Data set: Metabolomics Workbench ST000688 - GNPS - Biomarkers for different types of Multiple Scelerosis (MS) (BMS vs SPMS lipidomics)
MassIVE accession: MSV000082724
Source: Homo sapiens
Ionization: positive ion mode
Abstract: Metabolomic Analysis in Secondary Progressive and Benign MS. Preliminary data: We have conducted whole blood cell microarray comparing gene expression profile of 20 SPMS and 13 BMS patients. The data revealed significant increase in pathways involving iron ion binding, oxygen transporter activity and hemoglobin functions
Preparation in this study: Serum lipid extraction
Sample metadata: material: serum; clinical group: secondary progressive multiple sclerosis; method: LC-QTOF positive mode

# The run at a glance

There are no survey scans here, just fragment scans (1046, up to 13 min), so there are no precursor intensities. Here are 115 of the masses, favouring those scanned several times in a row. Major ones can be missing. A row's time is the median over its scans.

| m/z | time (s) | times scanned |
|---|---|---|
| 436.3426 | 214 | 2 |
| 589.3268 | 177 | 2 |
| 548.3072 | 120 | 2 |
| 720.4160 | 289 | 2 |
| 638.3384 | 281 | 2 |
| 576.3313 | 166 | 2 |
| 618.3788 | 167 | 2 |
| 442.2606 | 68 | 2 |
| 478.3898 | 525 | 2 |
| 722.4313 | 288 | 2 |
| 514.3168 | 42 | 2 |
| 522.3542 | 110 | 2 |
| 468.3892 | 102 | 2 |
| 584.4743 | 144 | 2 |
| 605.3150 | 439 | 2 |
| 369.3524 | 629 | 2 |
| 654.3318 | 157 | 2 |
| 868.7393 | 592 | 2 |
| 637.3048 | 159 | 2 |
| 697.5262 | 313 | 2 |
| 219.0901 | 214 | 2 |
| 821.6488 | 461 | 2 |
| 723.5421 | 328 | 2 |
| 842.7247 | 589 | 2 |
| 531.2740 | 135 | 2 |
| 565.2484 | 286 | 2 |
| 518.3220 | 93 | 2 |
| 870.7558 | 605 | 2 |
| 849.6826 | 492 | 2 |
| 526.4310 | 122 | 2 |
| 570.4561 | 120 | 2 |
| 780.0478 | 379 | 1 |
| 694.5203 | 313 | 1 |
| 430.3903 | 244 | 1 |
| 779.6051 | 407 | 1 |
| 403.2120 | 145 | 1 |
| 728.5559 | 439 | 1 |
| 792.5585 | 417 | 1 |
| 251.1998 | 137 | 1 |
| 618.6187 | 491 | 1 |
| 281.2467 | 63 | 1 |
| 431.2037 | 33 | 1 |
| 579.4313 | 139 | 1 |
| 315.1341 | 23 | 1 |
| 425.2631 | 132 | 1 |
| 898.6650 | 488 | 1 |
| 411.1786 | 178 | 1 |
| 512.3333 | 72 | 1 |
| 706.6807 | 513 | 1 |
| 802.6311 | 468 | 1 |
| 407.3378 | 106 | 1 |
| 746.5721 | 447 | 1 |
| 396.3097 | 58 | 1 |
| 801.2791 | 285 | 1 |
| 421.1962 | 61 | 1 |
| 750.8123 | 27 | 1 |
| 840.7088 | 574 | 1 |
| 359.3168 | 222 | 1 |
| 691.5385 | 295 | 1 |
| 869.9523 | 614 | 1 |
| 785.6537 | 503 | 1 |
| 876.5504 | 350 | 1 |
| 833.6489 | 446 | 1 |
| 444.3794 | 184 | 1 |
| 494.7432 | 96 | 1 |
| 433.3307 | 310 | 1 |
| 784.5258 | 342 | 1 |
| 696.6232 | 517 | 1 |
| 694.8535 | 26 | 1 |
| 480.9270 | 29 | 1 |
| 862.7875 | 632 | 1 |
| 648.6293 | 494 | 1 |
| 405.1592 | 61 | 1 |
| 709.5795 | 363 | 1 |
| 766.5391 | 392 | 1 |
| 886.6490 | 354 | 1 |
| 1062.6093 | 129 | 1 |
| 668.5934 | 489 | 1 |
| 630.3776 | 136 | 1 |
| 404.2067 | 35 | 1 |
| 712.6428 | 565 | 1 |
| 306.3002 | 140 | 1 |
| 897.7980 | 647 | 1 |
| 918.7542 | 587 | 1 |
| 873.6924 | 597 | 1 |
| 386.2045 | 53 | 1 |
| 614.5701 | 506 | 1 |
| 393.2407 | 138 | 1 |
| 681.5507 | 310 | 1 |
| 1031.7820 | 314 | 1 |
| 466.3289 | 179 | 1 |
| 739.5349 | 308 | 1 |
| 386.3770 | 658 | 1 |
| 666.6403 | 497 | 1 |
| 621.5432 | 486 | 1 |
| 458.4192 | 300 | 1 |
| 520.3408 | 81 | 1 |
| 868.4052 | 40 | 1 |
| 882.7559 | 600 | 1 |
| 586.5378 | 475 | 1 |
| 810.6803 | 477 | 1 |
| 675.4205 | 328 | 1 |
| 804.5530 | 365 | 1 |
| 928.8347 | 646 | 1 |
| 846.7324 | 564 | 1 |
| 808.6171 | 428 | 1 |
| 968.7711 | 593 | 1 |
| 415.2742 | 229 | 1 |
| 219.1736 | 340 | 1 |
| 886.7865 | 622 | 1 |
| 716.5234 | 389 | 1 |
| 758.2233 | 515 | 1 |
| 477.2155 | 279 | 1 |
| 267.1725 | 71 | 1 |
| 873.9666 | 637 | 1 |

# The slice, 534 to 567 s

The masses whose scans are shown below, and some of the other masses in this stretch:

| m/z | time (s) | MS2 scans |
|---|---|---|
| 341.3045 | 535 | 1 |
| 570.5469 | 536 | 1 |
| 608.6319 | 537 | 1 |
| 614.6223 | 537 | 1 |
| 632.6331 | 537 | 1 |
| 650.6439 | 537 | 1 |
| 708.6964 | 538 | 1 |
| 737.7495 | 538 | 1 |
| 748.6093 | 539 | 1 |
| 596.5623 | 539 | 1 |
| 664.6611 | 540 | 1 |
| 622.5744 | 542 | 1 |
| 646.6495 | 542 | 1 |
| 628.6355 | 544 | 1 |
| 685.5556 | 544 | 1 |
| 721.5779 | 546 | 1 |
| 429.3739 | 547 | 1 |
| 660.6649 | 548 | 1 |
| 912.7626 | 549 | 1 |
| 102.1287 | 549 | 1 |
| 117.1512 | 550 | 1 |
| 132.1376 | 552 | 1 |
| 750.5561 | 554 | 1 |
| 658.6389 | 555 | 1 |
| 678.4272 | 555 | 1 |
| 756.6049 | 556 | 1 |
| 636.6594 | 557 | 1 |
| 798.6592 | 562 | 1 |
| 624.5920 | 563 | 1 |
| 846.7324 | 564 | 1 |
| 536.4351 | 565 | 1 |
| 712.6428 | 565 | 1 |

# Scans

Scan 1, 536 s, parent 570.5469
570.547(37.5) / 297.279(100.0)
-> Ion formula probably C35H72NO4+. Estimated probability 0.87.
Assigned peaks: 570.547 precursor; 297.279 C19H37O2+

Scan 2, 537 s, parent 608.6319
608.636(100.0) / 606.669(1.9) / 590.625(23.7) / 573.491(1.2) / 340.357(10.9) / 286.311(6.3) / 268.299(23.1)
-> Likely formula C40H81NO2 ([M+H]+, ion C40H82NO2+). Estimated probability 1.00. Likely class: Fatty Acyls.
Assigned peaks: 608.636 precursor; 590.625 C40H80NO+ (H2O lost); 340.357 C22H46NO+; 286.311 C18H40NO+; 268.299 C18H38N+

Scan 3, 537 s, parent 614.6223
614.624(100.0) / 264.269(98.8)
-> Likely the lipid Cer 42:1;O2 (C42H83NO3, [M+H-2H2O]+). This scan alone may not settle the call. Estimated probability 0.82.
Assigned peaks: 614.624 precursor; 264.269 C18H34N+

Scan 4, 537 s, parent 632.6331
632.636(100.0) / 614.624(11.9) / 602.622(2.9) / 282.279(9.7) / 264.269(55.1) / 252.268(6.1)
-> Comes out with scan 3, and the two masses fit one molecule, C42H83NO3, as [M+H-2H2O]+ there and [M+H-H2O]+ here. The ion is then C42H82NO2+.
Assigned peaks: 632.636 precursor; 614.624 C42H80NO+ (H2O lost); 602.622 C41H80NO+ (CH2O lost); 282.279 C18H36NO+; 264.269 C18H34N+; 252.268 C17H34N+

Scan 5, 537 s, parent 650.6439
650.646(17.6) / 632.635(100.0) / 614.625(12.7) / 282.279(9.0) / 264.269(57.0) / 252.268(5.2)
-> Elutes with scan 3, and together they fit one molecule, C42H83NO3, as [M+H-2H2O]+ there and [M+H]+ here. [M+H]+ of Cer 18:1;O2/24:0, C42H83NO3 (rule-based lipid annotation).
Assigned peaks: 650.646 precursor; 632.635 C42H82NO2+ (H2O lost); 614.625 C42H80NO+ (2 H2O lost); 282.279 C18H36NO+; 264.269 C18H34N+; 252.268 C17H34N+

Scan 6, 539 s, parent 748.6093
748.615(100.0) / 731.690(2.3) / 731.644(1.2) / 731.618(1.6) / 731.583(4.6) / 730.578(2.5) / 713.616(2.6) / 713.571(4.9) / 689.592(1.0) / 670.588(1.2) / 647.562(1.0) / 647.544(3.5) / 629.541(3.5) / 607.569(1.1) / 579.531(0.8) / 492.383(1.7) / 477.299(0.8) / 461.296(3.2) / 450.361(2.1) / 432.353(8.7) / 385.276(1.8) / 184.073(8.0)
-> Mass differences fit NH3 to 731.583, H2O + NH3 to 713.571.

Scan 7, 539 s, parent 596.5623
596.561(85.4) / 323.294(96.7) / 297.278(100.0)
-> Likely formula C37H70O4 ([M+NH4]+, ion C37H74NO4+). Estimated probability 0.99.
Assigned peaks: 596.561 precursor; 323.294 C21H39O2+; 297.278 C19H37O2+
Possible structures for C37H70O4 [M+NH4]+ (probability): 1-hexadecanoyloxypropan-2-yl (Z)-octadec-9-enoate, CCCCCCCCC=CCCCCCCCC(=O)OC(C)COC(=O)CCCCCCCCCCCCCCC: 16%; [(2S)-2-hexadecanoyloxypropyl] (E)-octadec-9-enoate, CCCCCCCCC=CCCCCCCCC(=O)OCC(C)OC(=O)CCCCCCCCCCCCCCC: 4%; not listed: 80%

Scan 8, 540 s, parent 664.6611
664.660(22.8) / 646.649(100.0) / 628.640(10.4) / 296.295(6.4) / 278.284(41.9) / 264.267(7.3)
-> Likely formula C43H85NO3 ([M+H]+, ion C43H86NO3+). Estimated probability 0.99. Likely class: Sphingolipids.
Assigned peaks: 664.660 precursor; 646.649 C43H84NO2+ (H2O lost); 628.640 C43H82NO+ (2 H2O lost); 296.295 C19H38NO+; 278.284 C19H36N+; 264.267 C18H34N+

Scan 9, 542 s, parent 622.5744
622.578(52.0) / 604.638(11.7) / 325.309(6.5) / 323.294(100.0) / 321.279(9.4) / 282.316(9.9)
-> Ion formula probably C39H76NO4+. Estimated probability 0.58.
Assigned peaks: 622.578 precursor; 325.309 C21H41O2+; 323.294 C21H39O2+; 321.279 C21H37O2+; 282.316 C19H40N+
Possible structures for C39H72O4 [M+NH4]+ (probability): 2-[(Z)-octadec-9-enoyl]oxypropyl (Z)-octadec-9-enoate, CCCCCCCCC=CCCCCCCCC(=O)OCC(C)OC(=O)CCCCCCCC=CCCCCCCCC: 17%; 3-[(Z)-octadec-9-enoyl]oxypropyl (Z)-octadec-9-enoate, CCCCCCCCC=CCCCCCCCC(=O)OCCCOC(=O)CCCCCCCC=CCCCCCCCC: 8%; not listed: 75%

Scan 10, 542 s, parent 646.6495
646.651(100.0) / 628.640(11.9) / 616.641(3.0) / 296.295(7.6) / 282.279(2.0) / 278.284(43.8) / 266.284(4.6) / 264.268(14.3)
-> Appears at about the same time as scan 8, and together they fit one molecule, C43H85NO3, as [M+H]+ there and [M+H-H2O]+ here. That would make the ion C43H84NO2+.
Assigned peaks: 646.651 precursor; 628.640 C43H82NO+ (H2O lost); 616.641 C42H82NO+ (CH2O lost); 296.295 C19H38NO+; 282.279 C18H36NO+; 278.284 C19H36N+; 266.284 C18H36N+; 264.268 C18H34N+

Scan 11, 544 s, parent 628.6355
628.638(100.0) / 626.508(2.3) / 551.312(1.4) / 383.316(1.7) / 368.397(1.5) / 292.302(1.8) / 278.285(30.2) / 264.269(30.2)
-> Elutes with scan 8, and the two masses fit one molecule, C43H85NO3, as [M+H]+ there and [M+H-2H2O]+ here. So this ion is probably C43H82NO+.
Assigned peaks: 628.638 precursor; 292.302 C20H38N+; 278.285 C19H36N+; 264.269 C18H34N+

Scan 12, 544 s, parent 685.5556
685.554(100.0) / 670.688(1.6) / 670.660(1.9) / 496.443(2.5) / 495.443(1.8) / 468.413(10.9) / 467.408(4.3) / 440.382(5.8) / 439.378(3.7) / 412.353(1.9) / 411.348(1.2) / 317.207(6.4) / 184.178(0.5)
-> Ion formula probably C45H74NaO3+. This ion alone may not settle the call.

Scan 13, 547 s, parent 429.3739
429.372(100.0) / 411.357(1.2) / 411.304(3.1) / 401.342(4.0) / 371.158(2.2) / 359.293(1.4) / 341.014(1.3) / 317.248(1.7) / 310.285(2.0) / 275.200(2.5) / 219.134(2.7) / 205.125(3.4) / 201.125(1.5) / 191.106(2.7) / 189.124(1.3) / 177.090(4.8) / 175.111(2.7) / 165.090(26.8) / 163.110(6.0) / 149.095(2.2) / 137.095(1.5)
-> The ion is C29H49O2+. Estimated probability 0.98. Likely class: Prenol lipids.
Assigned peaks: 429.372 precursor; 401.342 C27H45O2+ (C2H4 lost); 359.293 C24H39O2+ (C5H10 lost); 317.248 C21H33O2+; 275.200 C18H27O2+; 191.106 C12H15O2+; 177.090 C11H13O2+; 175.111 C12H15O+; 165.090 C10H13O2+; 149.095 C10H13O+; 137.095 C9H13O+
Possible structures for C29H48O2 [M+H]+ (probability): Cc1c(C)c2c(c(C)c1O)CCC(C)(C=CCC(C)CCCC(C)CCCC(C)C)O2: 26%; not listed: 74%

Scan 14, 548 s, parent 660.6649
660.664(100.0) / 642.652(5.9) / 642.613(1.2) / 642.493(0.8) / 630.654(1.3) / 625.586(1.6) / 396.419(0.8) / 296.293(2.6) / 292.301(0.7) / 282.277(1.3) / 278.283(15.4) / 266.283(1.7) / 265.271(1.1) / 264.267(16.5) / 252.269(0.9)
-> Level 3: Cer 44:1;O2 | C44H87NO3 | [M+H-H2O]+.
Assigned peaks: 660.664 precursor; 642.652 C44H84NO+ (H2O lost); 630.654 C43H84NO+ (CH2O lost); 396.419 C26H54NO+; 296.293 C19H38NO+; 292.301 C20H38N+; 282.277 C18H36NO+; 278.283 C19H36N+; 266.283 C18H36N+; 264.267 C18H34N+; 252.269 C17H34N+

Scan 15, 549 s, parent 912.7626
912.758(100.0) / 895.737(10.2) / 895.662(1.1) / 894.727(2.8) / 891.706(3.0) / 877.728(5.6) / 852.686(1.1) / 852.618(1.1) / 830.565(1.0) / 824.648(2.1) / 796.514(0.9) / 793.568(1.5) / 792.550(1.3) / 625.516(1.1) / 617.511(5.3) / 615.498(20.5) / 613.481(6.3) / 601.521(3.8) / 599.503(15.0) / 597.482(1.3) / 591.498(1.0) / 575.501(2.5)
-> Ion formula probably C57H102NO7+.
Assigned peaks: 912.758 precursor; 895.737 C57H99O7+ (NH3 lost); 877.728 C57H97O6+ (H2O + NH3 lost); 625.516 C41H69O4+; 617.511 C39H69O5+; 615.498 C39H67O5+; 613.481 C39H65O5+; 601.521 C39H69O4+; 599.503 C39H67O4+; 597.482 C39H65O4+; 591.498 C37H67O5+; 575.501 C37H67O4+

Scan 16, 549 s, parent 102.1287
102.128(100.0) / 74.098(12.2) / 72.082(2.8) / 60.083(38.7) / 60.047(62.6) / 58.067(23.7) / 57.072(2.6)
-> Ion formula probably C6H16N+. Much of the strong signal is not assigned to this ion.

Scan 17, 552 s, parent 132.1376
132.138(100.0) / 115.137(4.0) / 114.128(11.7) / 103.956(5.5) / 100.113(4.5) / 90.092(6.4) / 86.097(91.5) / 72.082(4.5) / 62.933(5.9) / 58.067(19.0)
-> Likely formula C7H17NO ([M+H]+, ion C7H18NO+). Estimated probability 0.90. Likely class: Organonitrogen compounds.
Assigned peaks: 132.138 precursor; 114.128 C7H16N+ (H2O lost); 100.113 C6H14N+ (CH4O lost); 90.092 C4H12NO+ (C3H6 lost); 86.097 C5H12N+ (C2H6O lost)

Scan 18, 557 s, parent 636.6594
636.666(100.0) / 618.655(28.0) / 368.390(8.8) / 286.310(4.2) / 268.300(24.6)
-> [M+H]+ of C42H85NO2; a weak lead is N-[(2S,3R)-3-hydroxyoctadecan-2-yl]tetracosanamide, CCCCCCCCCCCCCCCCCCCCCCCC(=O)NC(C)C(O)CCCCCCCCCCCCCCC or something close to it. Estimated probability 0.53.
Assigned peaks: 636.666 precursor; 618.655 C42H84NO+ (H2O lost); 368.390 C24H50NO+; 286.310 C18H40NO+; 268.300 C18H38N+

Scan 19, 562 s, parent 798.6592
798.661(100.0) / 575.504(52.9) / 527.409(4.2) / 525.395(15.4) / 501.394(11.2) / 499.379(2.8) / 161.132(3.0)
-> Ion formula probably C50H88NO6+.
Assigned peaks: 798.661 precursor; 575.504 C37H67O4+; 527.409 C34H55O4+; 525.395 C34H53O4+; 501.394 C32H53O4+; 499.379 C32H51O4+; 161.132 C12H17+

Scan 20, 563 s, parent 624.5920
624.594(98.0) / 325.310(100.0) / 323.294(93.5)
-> Best formula C39H74O4 as [M+NH4]+; not identified further.
Assigned peaks: 624.594 precursor; 325.310 C21H41O2+; 323.294 C21H39O2+

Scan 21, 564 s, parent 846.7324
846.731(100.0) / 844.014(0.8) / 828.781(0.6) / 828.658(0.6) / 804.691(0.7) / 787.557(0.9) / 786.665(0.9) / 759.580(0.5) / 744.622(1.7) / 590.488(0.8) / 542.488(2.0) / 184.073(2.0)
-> Lipid: PC O-41:0 (C49H100NO7P, [M+H]+).
Assigned peaks: 846.731 precursor; 744.622 C43H87NO6P+; 590.488 C33H69NO5P+; 184.073 C5H15NO4P+

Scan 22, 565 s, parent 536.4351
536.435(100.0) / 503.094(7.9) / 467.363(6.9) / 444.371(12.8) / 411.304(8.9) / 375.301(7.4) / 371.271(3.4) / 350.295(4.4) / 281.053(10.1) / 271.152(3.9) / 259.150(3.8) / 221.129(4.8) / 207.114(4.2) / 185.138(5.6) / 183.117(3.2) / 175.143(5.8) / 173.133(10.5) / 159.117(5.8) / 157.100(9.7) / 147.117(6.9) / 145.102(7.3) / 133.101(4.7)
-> Fragments with one fitting formula: 173.133 C13H17+, 159.117 C12H15+, 147.117 C11H15+, 145.102 C11H13+, 133.101 C10H13+.

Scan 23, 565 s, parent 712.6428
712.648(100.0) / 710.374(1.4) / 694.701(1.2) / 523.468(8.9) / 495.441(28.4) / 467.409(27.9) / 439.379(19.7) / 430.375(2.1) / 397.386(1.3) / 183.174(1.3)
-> [M+NH4]+ of TG 40:0, C43H82O6 (rule-based lipid annotation).
Assigned peaks: 712.648 precursor; 523.468 C33H63O4+; 495.441 C31H59O4+; 467.409 C29H55O4+; 439.379 C27H51O4+; 183.174 C12H23O+

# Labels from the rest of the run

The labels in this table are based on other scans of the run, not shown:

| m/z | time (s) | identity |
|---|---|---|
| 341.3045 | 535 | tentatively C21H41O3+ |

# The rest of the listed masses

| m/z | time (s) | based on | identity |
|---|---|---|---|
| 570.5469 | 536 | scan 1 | tentatively C35H72NO4+ |
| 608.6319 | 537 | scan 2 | probably C40H81NO2 [M+H]+ |
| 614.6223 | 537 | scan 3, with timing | probably [M+H-2H2O]+ of the molecule that gives 650.6439 (Cer 18:1;O2/24:0) |
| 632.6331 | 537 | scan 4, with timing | probably [M+H-H2O]+ of the molecule that gives 650.6439 (Cer 18:1;O2/24:0) |
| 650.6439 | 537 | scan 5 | Cer 18:1;O2/24:0, C42H83NO3 [M+H]+ |
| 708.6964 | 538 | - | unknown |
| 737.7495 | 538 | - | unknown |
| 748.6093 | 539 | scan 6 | unknown |
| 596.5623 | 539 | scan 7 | probably C37H70O4 [M+NH4]+ |
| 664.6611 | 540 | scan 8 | probably C43H85NO3 [M+H]+ |
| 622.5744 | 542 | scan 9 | tentatively C39H76NO4+ |
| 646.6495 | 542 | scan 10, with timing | probably [M+H-H2O]+ of the molecule that gives 664.6611 (C43H85NO3) |
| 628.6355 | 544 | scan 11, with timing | probably [M+H-2H2O]+ of the molecule that gives 664.6611 (C43H85NO3) |
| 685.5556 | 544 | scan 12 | tentatively C45H74NaO3+ |
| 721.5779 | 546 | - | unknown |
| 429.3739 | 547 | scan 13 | C29H49O2+ |
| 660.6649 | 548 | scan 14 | Cer 44:1;O2, C44H87NO3 [M+H-H2O]+ |
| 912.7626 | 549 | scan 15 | tentatively C57H102NO7+ |
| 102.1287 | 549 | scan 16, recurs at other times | tentatively C6H16N+ (the spectrum may be mixed) (perhaps background, or a peak's tail) |
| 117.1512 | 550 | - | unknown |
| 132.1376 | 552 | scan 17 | probably C7H17NO [M+H]+ |
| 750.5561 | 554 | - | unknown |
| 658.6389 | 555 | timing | probably [M+Na]+ of the molecule that gives 636.6594 (C42H85NO2) |
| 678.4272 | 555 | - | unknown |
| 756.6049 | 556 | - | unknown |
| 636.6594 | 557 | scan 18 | tentatively N-[(2S,3R)-3-hydroxyoctadecan-2-yl]tetracosanamide or an isomer, C42H85NO2 [M+H]+ |
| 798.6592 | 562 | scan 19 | tentatively C50H88NO6+ |
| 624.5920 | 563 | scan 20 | probably C39H74O4 [M+NH4]+ |
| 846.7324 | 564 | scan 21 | PC O-41:0, C49H100NO7P [M+H]+ |
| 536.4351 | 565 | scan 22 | unknown |
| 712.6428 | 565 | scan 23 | TG 40:0, C43H82O6 [M+NH4]+ |

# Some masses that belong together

- At 537 s, 3 masses probably come from one molecule, Cer 18:1;O2/24:0 (C42H83NO3): 650.6439 [M+H]+, 632.6331 [M+H-H2O]+ and 614.6223 [M+H-2H2O]+.
- At 540 s, 3 masses probably come from one molecule, C43H85NO3: 664.6611 [M+H]+, 646.6495 [M+H-H2O]+ and 628.6355 [M+H-2H2O]+.
- At 557 s, 2 masses probably come from one molecule, tentatively N-[(2S,3R)-3-hydroxyoctadecan-2-yl]tetracosanamide or an isomer (C42H85NO2): 636.6594 [M+H]+ and 658.6389 [M+Na]+.